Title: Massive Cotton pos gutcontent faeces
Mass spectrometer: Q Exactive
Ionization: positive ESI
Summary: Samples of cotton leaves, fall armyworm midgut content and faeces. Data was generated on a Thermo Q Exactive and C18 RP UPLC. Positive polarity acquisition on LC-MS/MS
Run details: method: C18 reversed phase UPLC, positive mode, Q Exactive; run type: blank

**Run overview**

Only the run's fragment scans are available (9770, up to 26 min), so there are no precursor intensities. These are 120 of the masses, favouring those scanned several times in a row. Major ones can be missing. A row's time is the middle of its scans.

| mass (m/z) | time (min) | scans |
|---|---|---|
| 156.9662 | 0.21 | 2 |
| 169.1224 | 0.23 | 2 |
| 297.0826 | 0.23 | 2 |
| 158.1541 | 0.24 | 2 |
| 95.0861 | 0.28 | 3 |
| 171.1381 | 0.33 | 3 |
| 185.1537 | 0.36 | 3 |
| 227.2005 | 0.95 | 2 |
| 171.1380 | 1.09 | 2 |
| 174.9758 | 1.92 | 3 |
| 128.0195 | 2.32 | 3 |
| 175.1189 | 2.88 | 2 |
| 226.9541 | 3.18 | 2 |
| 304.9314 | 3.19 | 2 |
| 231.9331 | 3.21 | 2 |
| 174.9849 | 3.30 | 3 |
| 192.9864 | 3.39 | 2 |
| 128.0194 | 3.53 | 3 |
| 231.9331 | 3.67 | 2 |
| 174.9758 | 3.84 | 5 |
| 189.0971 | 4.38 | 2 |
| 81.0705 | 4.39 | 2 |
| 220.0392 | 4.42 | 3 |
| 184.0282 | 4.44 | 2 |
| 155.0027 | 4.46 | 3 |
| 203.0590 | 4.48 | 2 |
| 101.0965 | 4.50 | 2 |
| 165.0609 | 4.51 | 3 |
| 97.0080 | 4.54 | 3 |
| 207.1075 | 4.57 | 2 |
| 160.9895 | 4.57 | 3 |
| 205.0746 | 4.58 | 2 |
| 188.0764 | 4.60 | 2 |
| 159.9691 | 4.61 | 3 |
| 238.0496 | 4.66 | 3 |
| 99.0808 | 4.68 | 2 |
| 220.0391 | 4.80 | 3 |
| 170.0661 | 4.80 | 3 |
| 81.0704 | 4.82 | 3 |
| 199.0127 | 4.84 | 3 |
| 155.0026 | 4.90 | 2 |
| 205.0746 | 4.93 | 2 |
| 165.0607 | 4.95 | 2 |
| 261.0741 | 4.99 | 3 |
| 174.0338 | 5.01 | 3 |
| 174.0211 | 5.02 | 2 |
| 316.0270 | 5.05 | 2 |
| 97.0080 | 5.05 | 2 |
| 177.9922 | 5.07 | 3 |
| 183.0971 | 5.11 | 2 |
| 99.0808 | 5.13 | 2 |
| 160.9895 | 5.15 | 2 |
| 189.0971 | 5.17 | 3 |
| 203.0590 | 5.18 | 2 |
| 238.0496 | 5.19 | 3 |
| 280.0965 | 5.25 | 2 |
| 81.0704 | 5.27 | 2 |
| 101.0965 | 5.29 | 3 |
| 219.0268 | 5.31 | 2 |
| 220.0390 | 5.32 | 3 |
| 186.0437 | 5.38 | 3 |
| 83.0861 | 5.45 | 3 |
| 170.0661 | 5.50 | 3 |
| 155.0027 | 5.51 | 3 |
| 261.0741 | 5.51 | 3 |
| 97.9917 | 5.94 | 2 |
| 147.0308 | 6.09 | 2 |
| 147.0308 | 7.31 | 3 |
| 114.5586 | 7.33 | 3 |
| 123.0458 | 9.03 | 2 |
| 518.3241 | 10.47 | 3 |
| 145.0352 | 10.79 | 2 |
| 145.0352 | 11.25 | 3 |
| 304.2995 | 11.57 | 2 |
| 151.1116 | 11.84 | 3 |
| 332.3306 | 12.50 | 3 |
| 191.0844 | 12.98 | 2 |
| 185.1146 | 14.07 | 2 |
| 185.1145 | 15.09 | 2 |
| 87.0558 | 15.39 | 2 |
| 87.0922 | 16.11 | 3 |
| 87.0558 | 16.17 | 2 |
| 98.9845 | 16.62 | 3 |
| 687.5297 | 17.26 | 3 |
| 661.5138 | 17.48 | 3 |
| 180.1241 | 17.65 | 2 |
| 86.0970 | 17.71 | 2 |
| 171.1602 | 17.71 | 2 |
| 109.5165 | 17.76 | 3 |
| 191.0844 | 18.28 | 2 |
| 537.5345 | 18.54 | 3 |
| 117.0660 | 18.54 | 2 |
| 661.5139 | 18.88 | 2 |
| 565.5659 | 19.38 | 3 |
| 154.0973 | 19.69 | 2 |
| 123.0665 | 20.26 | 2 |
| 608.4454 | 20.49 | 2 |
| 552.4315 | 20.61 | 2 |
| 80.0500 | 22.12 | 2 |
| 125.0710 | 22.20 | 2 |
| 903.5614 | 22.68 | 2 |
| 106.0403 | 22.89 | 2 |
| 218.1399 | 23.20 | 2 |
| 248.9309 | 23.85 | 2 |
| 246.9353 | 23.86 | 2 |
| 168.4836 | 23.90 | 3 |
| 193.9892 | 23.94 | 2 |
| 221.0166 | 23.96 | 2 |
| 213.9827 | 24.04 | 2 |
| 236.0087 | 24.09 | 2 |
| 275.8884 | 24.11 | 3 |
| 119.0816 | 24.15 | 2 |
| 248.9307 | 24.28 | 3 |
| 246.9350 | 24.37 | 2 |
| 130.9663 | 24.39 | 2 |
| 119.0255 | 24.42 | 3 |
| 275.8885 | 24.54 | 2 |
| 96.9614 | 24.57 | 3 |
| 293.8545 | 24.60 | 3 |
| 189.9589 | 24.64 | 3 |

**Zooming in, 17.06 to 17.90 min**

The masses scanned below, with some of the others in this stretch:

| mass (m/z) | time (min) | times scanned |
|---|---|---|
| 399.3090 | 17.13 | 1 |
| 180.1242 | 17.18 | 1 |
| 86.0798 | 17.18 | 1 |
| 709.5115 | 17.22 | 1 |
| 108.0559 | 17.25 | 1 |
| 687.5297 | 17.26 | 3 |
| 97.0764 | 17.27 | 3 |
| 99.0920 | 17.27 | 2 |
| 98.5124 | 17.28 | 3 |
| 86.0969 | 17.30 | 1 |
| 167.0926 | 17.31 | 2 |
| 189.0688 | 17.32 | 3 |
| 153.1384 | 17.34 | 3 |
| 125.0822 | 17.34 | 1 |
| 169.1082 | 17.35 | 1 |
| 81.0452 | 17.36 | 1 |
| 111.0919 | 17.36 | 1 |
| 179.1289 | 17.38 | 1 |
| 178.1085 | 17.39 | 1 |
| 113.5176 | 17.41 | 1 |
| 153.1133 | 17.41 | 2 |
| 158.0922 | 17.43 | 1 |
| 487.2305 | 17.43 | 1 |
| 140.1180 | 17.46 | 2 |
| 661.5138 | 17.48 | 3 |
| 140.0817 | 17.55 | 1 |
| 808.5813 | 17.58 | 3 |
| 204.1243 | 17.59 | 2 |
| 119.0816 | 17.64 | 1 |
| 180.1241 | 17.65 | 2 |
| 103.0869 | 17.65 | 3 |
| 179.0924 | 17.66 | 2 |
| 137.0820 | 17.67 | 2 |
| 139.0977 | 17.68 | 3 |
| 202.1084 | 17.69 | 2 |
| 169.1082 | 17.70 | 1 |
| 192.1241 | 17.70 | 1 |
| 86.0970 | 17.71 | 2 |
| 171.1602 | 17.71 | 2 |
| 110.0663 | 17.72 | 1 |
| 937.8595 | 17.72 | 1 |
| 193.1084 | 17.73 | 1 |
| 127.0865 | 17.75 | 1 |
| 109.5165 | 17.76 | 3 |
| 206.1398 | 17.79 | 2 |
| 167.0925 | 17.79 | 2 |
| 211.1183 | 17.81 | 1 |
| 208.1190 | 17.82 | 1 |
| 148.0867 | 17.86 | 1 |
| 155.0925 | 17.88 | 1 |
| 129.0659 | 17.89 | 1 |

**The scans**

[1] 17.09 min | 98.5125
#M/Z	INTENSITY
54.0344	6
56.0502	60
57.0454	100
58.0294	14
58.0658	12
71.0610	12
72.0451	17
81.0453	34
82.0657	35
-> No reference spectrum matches. No confident formula.

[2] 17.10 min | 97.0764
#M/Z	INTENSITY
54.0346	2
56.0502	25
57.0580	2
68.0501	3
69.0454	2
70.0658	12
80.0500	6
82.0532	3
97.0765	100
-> Composition C5H9N2+; not identified further. Estimated probability 1.00.
Fragment ions: 54.0346 C3H4N+ (loss of C2H5N); 56.0502 C3H6N+ (loss of C2H3N); 68.0501 C4H6N+ (loss of CH3N); 69.0454 C3H5N2+ (loss of C2H4); 70.0658 C4H8N+ (loss of HCN); 80.0500 C5H6N+ (loss of NH3); 97.0765 C5H9N2+ (precursor)

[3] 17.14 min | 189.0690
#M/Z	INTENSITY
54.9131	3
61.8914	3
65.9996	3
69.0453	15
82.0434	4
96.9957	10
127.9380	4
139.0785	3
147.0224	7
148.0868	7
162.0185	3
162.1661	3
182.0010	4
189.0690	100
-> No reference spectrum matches. No confident formula. Precursor loses C3H6 to 147.0224. Low-mass fragments fit 69.0453 C3H5N2+.

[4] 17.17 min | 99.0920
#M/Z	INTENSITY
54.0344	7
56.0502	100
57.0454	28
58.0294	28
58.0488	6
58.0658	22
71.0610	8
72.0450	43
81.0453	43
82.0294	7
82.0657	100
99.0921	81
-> Composition C5H11N2+; not identified further. Estimated probability 0.99.
Fragment ions: 54.0344 C3H4N+ (loss of C2H7N); 56.0502 C3H6N+ (loss of C2H5N); 57.0454 C2H5N2+ (loss of C3H6); 58.0658 C3H8N+ (loss of C2H3N); 71.0610 C3H7N2+ (loss of C2H4); 82.0657 C5H8N+ (loss of NH3); 99.0921 C5H11N2+ (precursor)

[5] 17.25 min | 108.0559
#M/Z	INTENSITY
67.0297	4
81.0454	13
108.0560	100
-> Ion formula probably C5H6N3+. Estimated probability 0.53.
Fragment ions: 67.0297 C3H3N2+ (loss of C2H3N); 81.0454 C4H5N2+ (loss of HCN); 108.0560 C5H6N3+ (precursor)

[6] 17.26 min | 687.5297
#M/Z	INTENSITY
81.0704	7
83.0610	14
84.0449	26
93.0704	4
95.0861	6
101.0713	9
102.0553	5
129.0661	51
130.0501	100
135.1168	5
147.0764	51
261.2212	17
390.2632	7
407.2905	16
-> [M+H]+ of C41H70N2O6; a weak lead is CCCCCC=CCC=CCCCCCCCC(=O)OC(C)CCCC=CCC=CCCCCCCCC(=O)NC(CCC(N)=O)C(=O)O or something close to it. Estimated probability 0.52.
Fragment ions: 81.0704 C6H9+; 83.0610 C4H7N2+; 84.0449 C4H6NO+; 93.0704 C7H9+; 95.0861 C7H11+; 101.0713 C4H9N2O+; 102.0553 C4H8NO2+; 129.0661 C5H9N2O2+; 130.0501 C5H8NO3+; 135.1168 C10H15+; 147.0764 C5H11N2O3+; 261.2212 C18H29O+; 390.2632 C23H36NO4+; 407.2905 C23H39N2O4+
Chance of each structure for C41H70N2O6 [M+H]+: CCCCCC=CCC=CCCCCCCCC(=O)OC(C)CCCC=CCC=CCCCCCCCC(=O)NC(CCC(N)=O)C(=O)O: 0.42; CCCCCC=CCC=CCCCCCCCC(=O)OC(C=CCC=CCCCCC)CCCCCCC(=O)NC(CCC(N)=O)C(=O)O (in silico): 0.04; other: 0.54

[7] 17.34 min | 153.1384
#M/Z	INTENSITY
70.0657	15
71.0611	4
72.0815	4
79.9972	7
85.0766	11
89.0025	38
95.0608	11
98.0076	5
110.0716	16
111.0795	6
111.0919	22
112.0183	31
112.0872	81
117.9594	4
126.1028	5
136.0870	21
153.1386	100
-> Composition C9H17N2+; not identified further. This ion alone may not settle the call.

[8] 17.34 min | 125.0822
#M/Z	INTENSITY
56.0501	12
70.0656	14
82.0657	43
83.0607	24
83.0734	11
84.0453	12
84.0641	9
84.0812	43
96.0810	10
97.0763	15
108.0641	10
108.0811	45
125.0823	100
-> Ion C5H9N4+, likely [M+H]+ of C5H8N4; structure open.

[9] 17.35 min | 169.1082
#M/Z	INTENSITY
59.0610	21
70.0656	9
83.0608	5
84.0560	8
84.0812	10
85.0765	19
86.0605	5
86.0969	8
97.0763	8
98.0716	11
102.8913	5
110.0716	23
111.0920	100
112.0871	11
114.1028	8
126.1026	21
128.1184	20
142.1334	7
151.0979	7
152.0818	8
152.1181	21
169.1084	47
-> Composition C7H13N4O+; not identified further. Estimated probability 0.98.
Fragment ions: 59.0610 C2H7N2+; 70.0656 C4H8N+ (loss of C3H5N3O); 83.0608 C4H7N2+ (loss of C3H6N2O); 84.0560 C3H6N3+ (loss of C4H7NO); 84.0812 C5H10N+ (loss of C2H3N3O); 85.0765 C4H9N2+ (loss of C3H4N2O); 86.0605 C4H8NO+ (loss of C3H5N3); 86.0969 C5H12N+ (loss of C2HN3O); 97.0763 C5H9N2+ (loss of C2H4N2O); 98.0716 C4H8N3+ (loss of C3H5NO); 110.0716 C5H8N3+ (loss of C2H5NO); 111.0920 C6H11N2+ (loss of CH2N2O); 112.0871 C5H10N3+ (loss of C2H3NO); 114.1028 C5H12N3+ (loss of C2HNO); 126.1026 C6H12N3+ (loss of HNCO); 151.0979 C7H11N4+ (loss of H2O); 152.0818 C7H10N3O+ (loss of NH3); 169.1084 C7H13N4O+ (precursor)

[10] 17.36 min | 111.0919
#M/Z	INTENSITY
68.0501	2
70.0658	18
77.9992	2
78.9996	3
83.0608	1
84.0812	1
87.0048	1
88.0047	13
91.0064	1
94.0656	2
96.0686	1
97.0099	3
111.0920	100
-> Composition C6H11N2+; not identified further. Estimated probability 1.00.
Fragment ions: 68.0501 C4H6N+ (loss of C2H5N); 70.0658 C4H8N+ (loss of C2H3N); 83.0608 C4H7N2+ (loss of C2H4); 84.0812 C5H10N+ (loss of HCN); 94.0656 C6H8N+ (loss of NH3); 111.0920 C6H11N2+ (precursor)

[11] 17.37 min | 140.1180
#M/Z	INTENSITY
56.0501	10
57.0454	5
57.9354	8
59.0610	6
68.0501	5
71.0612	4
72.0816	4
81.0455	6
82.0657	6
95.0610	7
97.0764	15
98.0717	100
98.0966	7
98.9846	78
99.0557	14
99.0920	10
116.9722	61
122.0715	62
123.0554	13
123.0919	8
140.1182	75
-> Ion formula probably C7H14N3+.

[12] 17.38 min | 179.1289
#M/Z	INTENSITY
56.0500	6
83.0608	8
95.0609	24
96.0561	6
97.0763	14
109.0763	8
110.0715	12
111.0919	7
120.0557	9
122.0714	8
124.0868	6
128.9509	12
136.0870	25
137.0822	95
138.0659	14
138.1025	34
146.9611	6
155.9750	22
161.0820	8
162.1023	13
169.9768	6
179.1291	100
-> Composition C9H15N4+; not identified further. Estimated probability 0.99.
Fragment ions: 56.0500 C3H6N+; 83.0608 C4H7N2+ (loss of C5H8N2); 95.0609 C5H7N2+ (loss of C4H8N2); 96.0561 C4H6N3+ (loss of C5H9N); 97.0763 C5H9N2+ (loss of C4H6N2); 109.0763 C6H9N2+ (loss of C3H6N2); 110.0715 C5H8N3+ (loss of C4H7N); 111.0919 C6H11N2+ (loss of C3H4N2); 120.0557 C6H6N3+ (loss of C3H9N); 122.0714 C6H8N3+ (loss of C3H7N); 124.0868 C6H10N3+ (loss of C3H5N); 136.0870 C7H10N3+ (loss of C2H5N); 137.0822 C6H9N4+ (loss of C3H6); 138.1025 C7H12N3+ (loss of C2H3N); 162.1023 C9H12N3+ (loss of NH3); 179.1291 C9H15N4+ (precursor)

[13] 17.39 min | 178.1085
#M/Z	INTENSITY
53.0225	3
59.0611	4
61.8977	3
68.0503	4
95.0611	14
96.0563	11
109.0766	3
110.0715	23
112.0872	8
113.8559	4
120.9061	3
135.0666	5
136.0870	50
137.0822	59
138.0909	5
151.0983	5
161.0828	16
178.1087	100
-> Composition C8H12N5+; not identified further. Estimated probability 1.00.
Fragment ions: 59.0611 C2H7N2+; 68.0503 C4H6N+; 95.0611 C5H7N2+ (loss of C3H5N3); 96.0563 C4H6N3+ (loss of C4H6N2); 109.0766 C6H9N2+ (loss of C2H3N3); 110.0715 C5H8N3+ (loss of C3H4N2); 112.0872 C5H10N3+ (loss of C3H2N2); 135.0666 C6H7N4+ (loss of C2H5N); 136.0870 C7H10N3+ (loss of CH2N2); 137.0822 C6H9N4+ (loss of C2H3N); 151.0983 C7H11N4+ (loss of HCN); 161.0828 C8H9N4+ (loss of NH3); 178.1087 C8H12N5+ (precursor)

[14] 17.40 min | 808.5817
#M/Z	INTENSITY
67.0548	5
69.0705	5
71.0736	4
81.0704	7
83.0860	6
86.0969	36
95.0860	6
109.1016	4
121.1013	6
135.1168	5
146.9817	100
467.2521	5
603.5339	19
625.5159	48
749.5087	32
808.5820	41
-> Ion C44H84NNaO8P+, likely [M+Na]+ of C44H84NO8P; structure open. Estimated probability 0.71. Class: Glycerophospholipids.
Fragment ions: 67.0548 C5H7+; 69.0705 C5H9+; 81.0704 C6H9+; 83.0860 C6H11+; 86.0969 C5H12N+; 95.0860 C7H11+; 109.1016 C8H13+; 121.1013 C9H13+; 135.1168 C10H15+; 146.9817 C2H5NaO4P+; 749.5087 C41H75NaO8P+ (loss of C3H9N); 808.5820 C44H84NNaO8P+ (precursor)

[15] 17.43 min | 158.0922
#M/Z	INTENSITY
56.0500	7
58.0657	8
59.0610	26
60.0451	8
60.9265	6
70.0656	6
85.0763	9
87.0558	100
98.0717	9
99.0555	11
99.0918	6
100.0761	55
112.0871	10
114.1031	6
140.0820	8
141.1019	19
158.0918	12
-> Composition C6H12N3O2+; not identified further. Estimated probability 0.99.
Fragment ions: 56.0500 C3H6N+; 58.0657 C3H8N+; 59.0610 C2H7N2+ (loss of C4H5NO2); 60.0451 C2H6NO+ (loss of C4H6N2O); 70.0656 C4H8N+ (loss of C2H4N2O2); 85.0763 C4H9N2+ (loss of C2H3NO2); 87.0558 C3H7N2O+ (loss of C3H5NO); 98.0717 C4H8N3+ (loss of C2H4O2); 99.0555 C4H7N2O+ (loss of C2H5NO); 99.0918 C5H11N2+ (loss of CHNO2); 100.0761 C5H10NO+ (loss of CH2N2O); 112.0871 C5H10N3+ (loss of CH2O2); 114.1031 C5H12N3+ (loss of CO2); 140.0820 C6H10N3O+ (loss of H2O); 158.0918 C6H12N3O2+ (precursor)

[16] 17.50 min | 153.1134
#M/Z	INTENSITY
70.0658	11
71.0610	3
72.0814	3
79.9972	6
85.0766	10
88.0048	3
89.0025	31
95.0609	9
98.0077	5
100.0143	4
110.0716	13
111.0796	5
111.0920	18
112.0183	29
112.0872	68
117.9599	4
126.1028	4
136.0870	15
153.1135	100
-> Composition C7H13N4+; not identified further. Estimated probability 0.97.
Fragment ions: 70.0658 C4H8N+ (loss of C3H5N3); 71.0610 C3H7N2+ (loss of C4H6N2); 72.0814 C4H10N+ (loss of C3H3N3); 85.0766 C4H9N2+ (loss of C3H4N2); 95.0609 C5H7N2+ (loss of C2H6N2); 110.0716 C5H8N3+ (loss of C2H5N); 111.0920 C6H11N2+ (loss of CH2N2); 112.0872 C5H10N3+ (loss of C2H3N); 126.1028 C6H12N3+ (loss of HCN); 136.0870 C7H10N3+ (loss of NH3); 153.1135 C7H13N4+ (precursor)

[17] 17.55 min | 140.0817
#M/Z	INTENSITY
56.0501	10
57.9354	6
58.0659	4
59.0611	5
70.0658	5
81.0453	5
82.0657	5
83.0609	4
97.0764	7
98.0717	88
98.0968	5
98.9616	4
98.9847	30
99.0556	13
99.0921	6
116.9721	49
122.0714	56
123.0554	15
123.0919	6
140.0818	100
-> Ion C6H10N3O+, likely [M+H]+ of C6H9N3O; structure open. Estimated probability 0.96.
Fragment ions: 56.0501 C3H6N+ (loss of C3H4N2O); 58.0659 C3H8N+ (loss of C3H2N2O); 59.0611 C2H7N2+ (loss of C4H3NO); 70.0658 C4H8N+ (loss of C2H2N2O); 81.0453 C4H5N2+ (loss of C2H5NO); 82.0657 C5H8N+ (loss of CH2N2O); 83.0609 C4H7N2+ (loss of C2H3NO); 97.0764 C5H9N2+ (loss of HNCO); 98.0717 C4H8N3+ (loss of C2H2O); 99.0556 C4H7N2O+ (loss of C2H3N); 122.0714 C6H8N3+ (loss of H2O); 123.0554 C6H7N2O+ (loss of NH3); 140.0818 C6H10N3O+ (precursor)

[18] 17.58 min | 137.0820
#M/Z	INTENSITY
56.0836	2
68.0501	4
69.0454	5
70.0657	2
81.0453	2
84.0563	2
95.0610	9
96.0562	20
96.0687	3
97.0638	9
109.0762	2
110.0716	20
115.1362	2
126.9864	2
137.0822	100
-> Composition C6H9N4+; not identified further. Estimated probability 1.00.
Fragment ions: 68.0501 C4H6N+ (loss of C2H3N3); 69.0454 C3H5N2+ (loss of C3H4N2); 70.0657 C4H8N+ (loss of C2HN3); 81.0453 C4H5N2+ (loss of C2H4N2); 84.0563 C3H6N3+ (loss of C3H3N); 95.0610 C5H7N2+ (loss of CH2N2); 96.0562 C4H6N3+ (loss of C2H3N); 110.0716 C5H8N3+ (loss of HCN); 137.0822 C6H9N4+ (precursor)

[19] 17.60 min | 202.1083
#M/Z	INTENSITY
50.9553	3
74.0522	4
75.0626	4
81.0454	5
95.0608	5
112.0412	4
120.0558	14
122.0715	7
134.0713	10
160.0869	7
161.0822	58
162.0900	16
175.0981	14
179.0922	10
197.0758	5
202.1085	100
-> Composition C10H12N5+; not identified further. Estimated probability 0.99.
Fragment ions: 81.0454 C4H5N2+; 95.0608 C5H7N2+; 120.0558 C6H6N3+ (loss of C4H6N2); 122.0715 C6H8N3+ (loss of C4H4N2); 134.0713 C7H8N3+ (loss of C3H4N2); 160.0869 C9H10N3+ (loss of CH2N2); 161.0822 C8H9N4+ (loss of C2H3N); 162.0900 C8H10N4+•; 175.0981 C9H11N4+ (loss of HCN); 202.1085 C10H12N5+ (precursor)

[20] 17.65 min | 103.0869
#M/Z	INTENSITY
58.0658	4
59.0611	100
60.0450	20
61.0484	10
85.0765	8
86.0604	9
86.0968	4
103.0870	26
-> Ion C4H11N2O+, likely [M+H]+ of C4H10N2O; structure open. Estimated probability 0.91.
Fragment ions: 58.0658 C3H8N+ (loss of CH3NO); 59.0611 C2H7N2+ (loss of C2H4O); 60.0450 C2H6NO+ (loss of C2H5N); 85.0765 C4H9N2+ (loss of H2O); 86.0604 C4H8NO+ (loss of NH3); 103.0870 C4H11N2O+ (precursor)
Chance of each structure for C4H10N2O [M+H]+: 2,5-dimethyl-1,3,4-oxadiazolidine, CC1NNC(C)O1: 0.09; 3,5-dimethyl-1,2,4-oxadiazolidine, CC1NOC(C)N1: 0.03; other: 0.88

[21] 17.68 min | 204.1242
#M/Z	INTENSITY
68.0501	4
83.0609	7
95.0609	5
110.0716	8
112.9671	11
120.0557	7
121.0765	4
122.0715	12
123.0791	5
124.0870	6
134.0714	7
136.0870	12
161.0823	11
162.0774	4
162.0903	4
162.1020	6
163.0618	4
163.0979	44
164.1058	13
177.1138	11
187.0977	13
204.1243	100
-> Composition C10H14N5+; not identified further. Estimated probability 1.00.
Fragment ions: 68.0501 C4H6N+; 83.0609 C4H7N2+; 95.0609 C5H7N2+; 110.0716 C5H8N3+ (loss of C5H6N2); 120.0557 C6H6N3+ (loss of C4H8N2); 121.0765 C7H9N2+ (loss of C3H5N3); 122.0715 C6H8N3+ (loss of C4H6N2); 123.0791 C6H9N3+•; 124.0870 C6H10N3+ (loss of C4H4N2); 134.0714 C7H8N3+ (loss of C3H6N2); 136.0870 C7H10N3+ (loss of C3H4N2); 161.0823 C8H9N4+ (loss of C2H5N); 162.0774 C7H8N5+ (loss of C3H6); 162.0903 C8H10N4+•; 163.0979 C8H11N4+ (loss of C2H3N); 164.1058 C8H12N4+•; 187.0977 C10H11N4+ (loss of NH3); 204.1243 C10H14N5+ (precursor)

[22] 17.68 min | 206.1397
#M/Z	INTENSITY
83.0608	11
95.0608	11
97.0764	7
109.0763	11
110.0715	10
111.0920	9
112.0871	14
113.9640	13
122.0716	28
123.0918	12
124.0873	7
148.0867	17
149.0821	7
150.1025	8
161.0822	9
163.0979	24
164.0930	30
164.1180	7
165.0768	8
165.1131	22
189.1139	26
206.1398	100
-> Composition C10H16N5+; not identified further. Estimated probability 0.97.
Fragment ions: 83.0608 C4H7N2+; 95.0608 C5H7N2+; 97.0764 C5H9N2+; 109.0763 C6H9N2+ (loss of C4H7N3); 110.0715 C5H8N3+ (loss of C5H8N2); 111.0920 C6H11N2+ (loss of C4H5N3); 112.0871 C5H10N3+ (loss of C5H6N2); 122.0716 C6H8N3+ (loss of C4H8N2); 123.0918 C7H11N2+ (loss of C3H5N3); 124.0873 C6H10N3+ (loss of C4H6N2); 148.0867 C8H10N3+ (loss of C2H6N2); 149.0821 C7H9N4+ (loss of C3H7N); 150.1025 C8H12N3+ (loss of C2H4N2); 161.0822 C8H9N4+ (loss of C2H7N); 163.0979 C8H11N4+ (loss of C2H5N); 164.0930 C7H10N5+ (loss of C3H6); 164.1180 C9H14N3+ (loss of CH2N2); 165.1131 C8H13N4+ (loss of C2H3N); 189.1139 C10H13N4+ (loss of NH3); 206.1398 C10H16N5+ (precursor)

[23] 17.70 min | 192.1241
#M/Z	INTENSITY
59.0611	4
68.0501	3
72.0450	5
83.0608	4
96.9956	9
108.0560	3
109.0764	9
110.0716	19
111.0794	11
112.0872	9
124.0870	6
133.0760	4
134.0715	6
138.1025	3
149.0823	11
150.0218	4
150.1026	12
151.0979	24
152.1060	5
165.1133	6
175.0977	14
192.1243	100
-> Composition C9H14N5+; not identified further. Estimated probability 1.00.
Fragment ions: 59.0611 C2H7N2+; 68.0501 C4H6N+; 83.0608 C4H7N2+; 108.0560 C5H6N3+ (loss of C4H8N2); 109.0764 C6H9N2+ (loss of C3H5N3); 110.0716 C5H8N3+ (loss of C4H6N2); 112.0872 C5H10N3+ (loss of C4H4N2); 124.0870 C6H10N3+ (loss of C3H4N2); 133.0760 C8H9N2+ (loss of CH5N3); 134.0715 C7H8N3+ (loss of C2H6N2); 138.1025 C7H12N3+ (loss of C2H2N2); 149.0823 C7H9N4+ (loss of C2H5N); 150.1026 C8H12N3+ (loss of CH2N2); 151.0979 C7H11N4+ (loss of C2H3N); 152.1060 C7H12N4+•; 165.1133 C8H13N4+ (loss of HCN); 175.0977 C9H11N4+ (loss of NH3); 192.1243 C9H14N5+ (precursor)

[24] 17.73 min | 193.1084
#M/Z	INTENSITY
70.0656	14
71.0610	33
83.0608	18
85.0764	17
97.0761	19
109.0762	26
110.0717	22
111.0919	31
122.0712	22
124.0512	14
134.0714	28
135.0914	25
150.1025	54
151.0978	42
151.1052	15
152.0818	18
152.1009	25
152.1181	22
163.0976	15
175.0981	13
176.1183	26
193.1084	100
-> Composition C9H13N4O+; not identified further. Estimated probability 0.93.
Fragment ions: 70.0656 C4H8N+; 71.0610 C3H7N2+; 83.0608 C4H7N2+; 85.0764 C4H9N2+; 97.0761 C5H9N2+ (loss of C4H4N2O); 109.0762 C6H9N2+ (loss of C3H4N2O); 110.0717 C5H8N3+ (loss of C4H5NO); 111.0919 C6H11N2+ (loss of C3H2N2O); 122.0712 C6H8N3+ (loss of C3H5NO); 124.0512 C5H6N3O+ (loss of C4H7N); 134.0714 C7H8N3+ (loss of C2H5NO); 135.0914 C8H11N2+ (loss of CH2N2O); 150.1025 C8H12N3+ (loss of HNCO); 151.0978 C7H11N4+ (loss of C2H2O); 152.0818 C7H10N3O+ (loss of C2H3N); 163.0976 C8H11N4+ (loss of CH2O); 175.0981 C9H11N4+ (loss of H2O); 193.1084 C9H13N4O+ (precursor)

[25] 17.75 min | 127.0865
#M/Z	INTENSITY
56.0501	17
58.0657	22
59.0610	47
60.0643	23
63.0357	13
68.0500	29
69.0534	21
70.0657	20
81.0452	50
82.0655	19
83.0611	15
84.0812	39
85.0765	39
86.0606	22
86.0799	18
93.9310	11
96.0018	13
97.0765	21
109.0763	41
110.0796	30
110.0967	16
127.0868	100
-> Composition C6H11N2O+; not identified further. Estimated probability 1.00.
Fragment ions: 56.0501 C3H6N+ (loss of C3H5NO); 58.0657 C3H8N+ (loss of C3H3NO); 59.0610 C2H7N2+ (loss of C4H4O); 68.0500 C4H6N+ (loss of C2H5NO); 70.0657 C4H8N+ (loss of C2H3NO); 81.0452 C4H5N2+ (loss of C2H6O); 82.0655 C5H8N+ (loss of CH3NO); 83.0611 C4H7N2+ (loss of C2H4O); 84.0812 C5H10N+ (loss of HNCO); 85.0765 C4H9N2+ (loss of C2H2O); 86.0606 C4H8NO+ (loss of C2H3N); 97.0765 C5H9N2+ (loss of CH2O); 109.0763 C6H9N2+ (loss of H2O); 127.0868 C6H11N2O+ (precursor)

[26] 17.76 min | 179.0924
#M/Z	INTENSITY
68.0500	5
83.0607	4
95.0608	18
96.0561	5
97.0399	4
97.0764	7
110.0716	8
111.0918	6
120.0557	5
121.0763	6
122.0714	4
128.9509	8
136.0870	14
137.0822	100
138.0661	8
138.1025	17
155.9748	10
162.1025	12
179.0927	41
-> Composition C8H11N4O+; not identified further. Estimated probability 0.97.
Fragment ions: 68.0500 C4H6N+; 83.0607 C4H7N2+ (loss of C4H4N2O); 95.0608 C5H7N2+ (loss of C3H4N2O); 96.0561 C4H6N3+ (loss of C4H5NO); 97.0399 C4H5N2O+ (loss of C4H6N2); 97.0764 C5H9N2+ (loss of C3H2N2O); 110.0716 C5H8N3+ (loss of C3H3NO); 111.0918 C6H11N2+ (loss of C2N2O); 120.0557 C6H6N3+ (loss of C2H5NO); 121.0763 C7H9N2+ (loss of CH2N2O); 122.0714 C6H8N3+ (loss of C2H3NO); 136.0870 C7H10N3+ (loss of HNCO); 137.0822 C6H9N4+ (loss of C2H2O); 138.0661 C6H8N3O+ (loss of C2H3N); 179.0927 C8H11N4O+ (precursor)

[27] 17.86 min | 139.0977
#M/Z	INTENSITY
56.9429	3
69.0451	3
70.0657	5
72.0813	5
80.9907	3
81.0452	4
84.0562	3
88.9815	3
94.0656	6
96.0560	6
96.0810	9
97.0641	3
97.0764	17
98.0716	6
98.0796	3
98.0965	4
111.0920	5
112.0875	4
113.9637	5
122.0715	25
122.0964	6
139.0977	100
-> Composition C6H11N4+; not identified further. Estimated probability 1.00.
Fragment ions: 69.0451 C3H5N2+ (loss of C3H6N2); 70.0657 C4H8N+ (loss of C2H3N3); 72.0813 C4H10N+ (loss of C2HN3); 81.0452 C4H5N2+ (loss of C2H6N2); 84.0562 C3H6N3+ (loss of C3H5N); 96.0560 C4H6N3+ (loss of C2H5N); 97.0764 C5H9N2+ (loss of CH2N2); 98.0716 C4H8N3+ (loss of C2H3N); 112.0875 C5H10N3+ (loss of HCN); 122.0715 C6H8N3+ (loss of NH3); 139.0977 C6H11N4+ (precursor)

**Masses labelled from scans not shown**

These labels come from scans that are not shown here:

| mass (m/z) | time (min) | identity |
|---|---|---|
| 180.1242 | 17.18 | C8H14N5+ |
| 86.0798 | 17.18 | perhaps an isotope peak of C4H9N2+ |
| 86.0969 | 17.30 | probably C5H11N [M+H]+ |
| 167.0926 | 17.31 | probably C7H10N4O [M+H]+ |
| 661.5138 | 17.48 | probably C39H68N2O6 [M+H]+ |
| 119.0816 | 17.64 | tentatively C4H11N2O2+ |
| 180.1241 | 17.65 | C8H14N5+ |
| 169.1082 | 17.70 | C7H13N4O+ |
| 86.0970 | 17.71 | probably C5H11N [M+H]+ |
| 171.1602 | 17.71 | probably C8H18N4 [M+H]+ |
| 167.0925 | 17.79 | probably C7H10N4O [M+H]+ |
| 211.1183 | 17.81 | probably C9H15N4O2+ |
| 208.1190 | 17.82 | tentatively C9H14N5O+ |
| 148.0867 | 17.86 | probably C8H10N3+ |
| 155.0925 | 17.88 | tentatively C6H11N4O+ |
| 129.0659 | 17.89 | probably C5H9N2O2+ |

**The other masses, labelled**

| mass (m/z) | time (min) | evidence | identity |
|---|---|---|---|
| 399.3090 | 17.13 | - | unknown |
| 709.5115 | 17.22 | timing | probably [M+Na]+ of the molecule that gives 687.5297 (C41H70N2O6) |
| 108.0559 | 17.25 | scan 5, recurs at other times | tentatively C5H6N3+ (perhaps background, or a peak's tail) |
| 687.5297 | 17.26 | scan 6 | tentatively CCCCCC=CCC=CCCCCCCCC(=O)OC(C)CCCC=CCC=CCCCCCCCC(=O)NC(CCC(N)=O)C(=O)O or an isomer, C41H70N2O6 [M+H]+ |
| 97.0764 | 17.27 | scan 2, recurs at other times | C5H9N2+ (perhaps background, or a peak's tail) |
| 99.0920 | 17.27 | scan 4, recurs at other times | C5H11N2+ (perhaps background, or a peak's tail) |
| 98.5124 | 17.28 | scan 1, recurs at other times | unknown (perhaps background, or a peak's tail) |
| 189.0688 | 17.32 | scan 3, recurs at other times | unknown (perhaps background, or a peak's tail) |
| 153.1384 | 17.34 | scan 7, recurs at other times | probably C9H17N2+ (perhaps background, or a peak's tail) |
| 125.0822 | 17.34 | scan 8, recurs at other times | probably C5H8N4 [M+H]+ (perhaps background, or a peak's tail) |
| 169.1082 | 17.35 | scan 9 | C7H13N4O+ |
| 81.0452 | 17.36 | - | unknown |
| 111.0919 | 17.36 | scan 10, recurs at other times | C6H11N2+ (perhaps background, or a peak's tail) |
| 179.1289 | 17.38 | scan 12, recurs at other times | C9H15N4+ (perhaps background, or a peak's tail) |
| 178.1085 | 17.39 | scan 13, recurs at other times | C8H12N5+ (perhaps background, or a peak's tail) |
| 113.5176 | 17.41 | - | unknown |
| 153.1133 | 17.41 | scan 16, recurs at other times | C7H13N4+ (perhaps background, or a peak's tail) |
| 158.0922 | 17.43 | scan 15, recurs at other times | C6H12N3O2+ (perhaps background, or a peak's tail) |
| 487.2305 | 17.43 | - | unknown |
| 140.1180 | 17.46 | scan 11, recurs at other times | tentatively C7H14N3+ (perhaps background, or a peak's tail) |
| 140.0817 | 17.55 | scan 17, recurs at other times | probably C6H9N3O [M+H]+ (perhaps background, or a peak's tail) |
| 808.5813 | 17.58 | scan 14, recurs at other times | probably C44H84NO8P [M+Na]+ (perhaps background, or a peak's tail) |
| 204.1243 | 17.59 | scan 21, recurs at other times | C10H14N5+ (perhaps background, or a peak's tail) |
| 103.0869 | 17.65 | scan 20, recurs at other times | probably C4H10N2O [M+H]+ (perhaps background, or a peak's tail) |
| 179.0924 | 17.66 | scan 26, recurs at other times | C8H11N4O+ (perhaps background, or a peak's tail) |
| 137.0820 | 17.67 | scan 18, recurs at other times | C6H9N4+ (perhaps background, or a peak's tail) |
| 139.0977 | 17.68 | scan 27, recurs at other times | C6H11N4+ (perhaps background, or a peak's tail) |
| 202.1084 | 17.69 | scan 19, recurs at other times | C10H12N5+ (perhaps background, or a peak's tail) |
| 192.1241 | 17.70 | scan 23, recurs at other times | C9H14N5+ (perhaps background, or a peak's tail) |
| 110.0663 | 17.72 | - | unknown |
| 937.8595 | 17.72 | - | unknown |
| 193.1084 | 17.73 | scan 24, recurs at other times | C9H13N4O+ (perhaps background, or a peak's tail) |
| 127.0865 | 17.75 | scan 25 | C6H11N2O+ |
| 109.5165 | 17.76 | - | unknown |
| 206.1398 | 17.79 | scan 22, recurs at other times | C10H16N5+ (perhaps background, or a peak's tail) |

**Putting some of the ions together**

- At 17.26 min, 2 masses probably come from one molecule, tentatively CCCCCC=CCC=CCCCCCCCC(=O)OC(C)CCCC=CCC=CCCCCCCCC(=O)NC(CCC(N)=O)C(=O)O or an isomer (C41H70N2O6): 687.5297 [M+H]+ and 709.5115 [M+Na]+.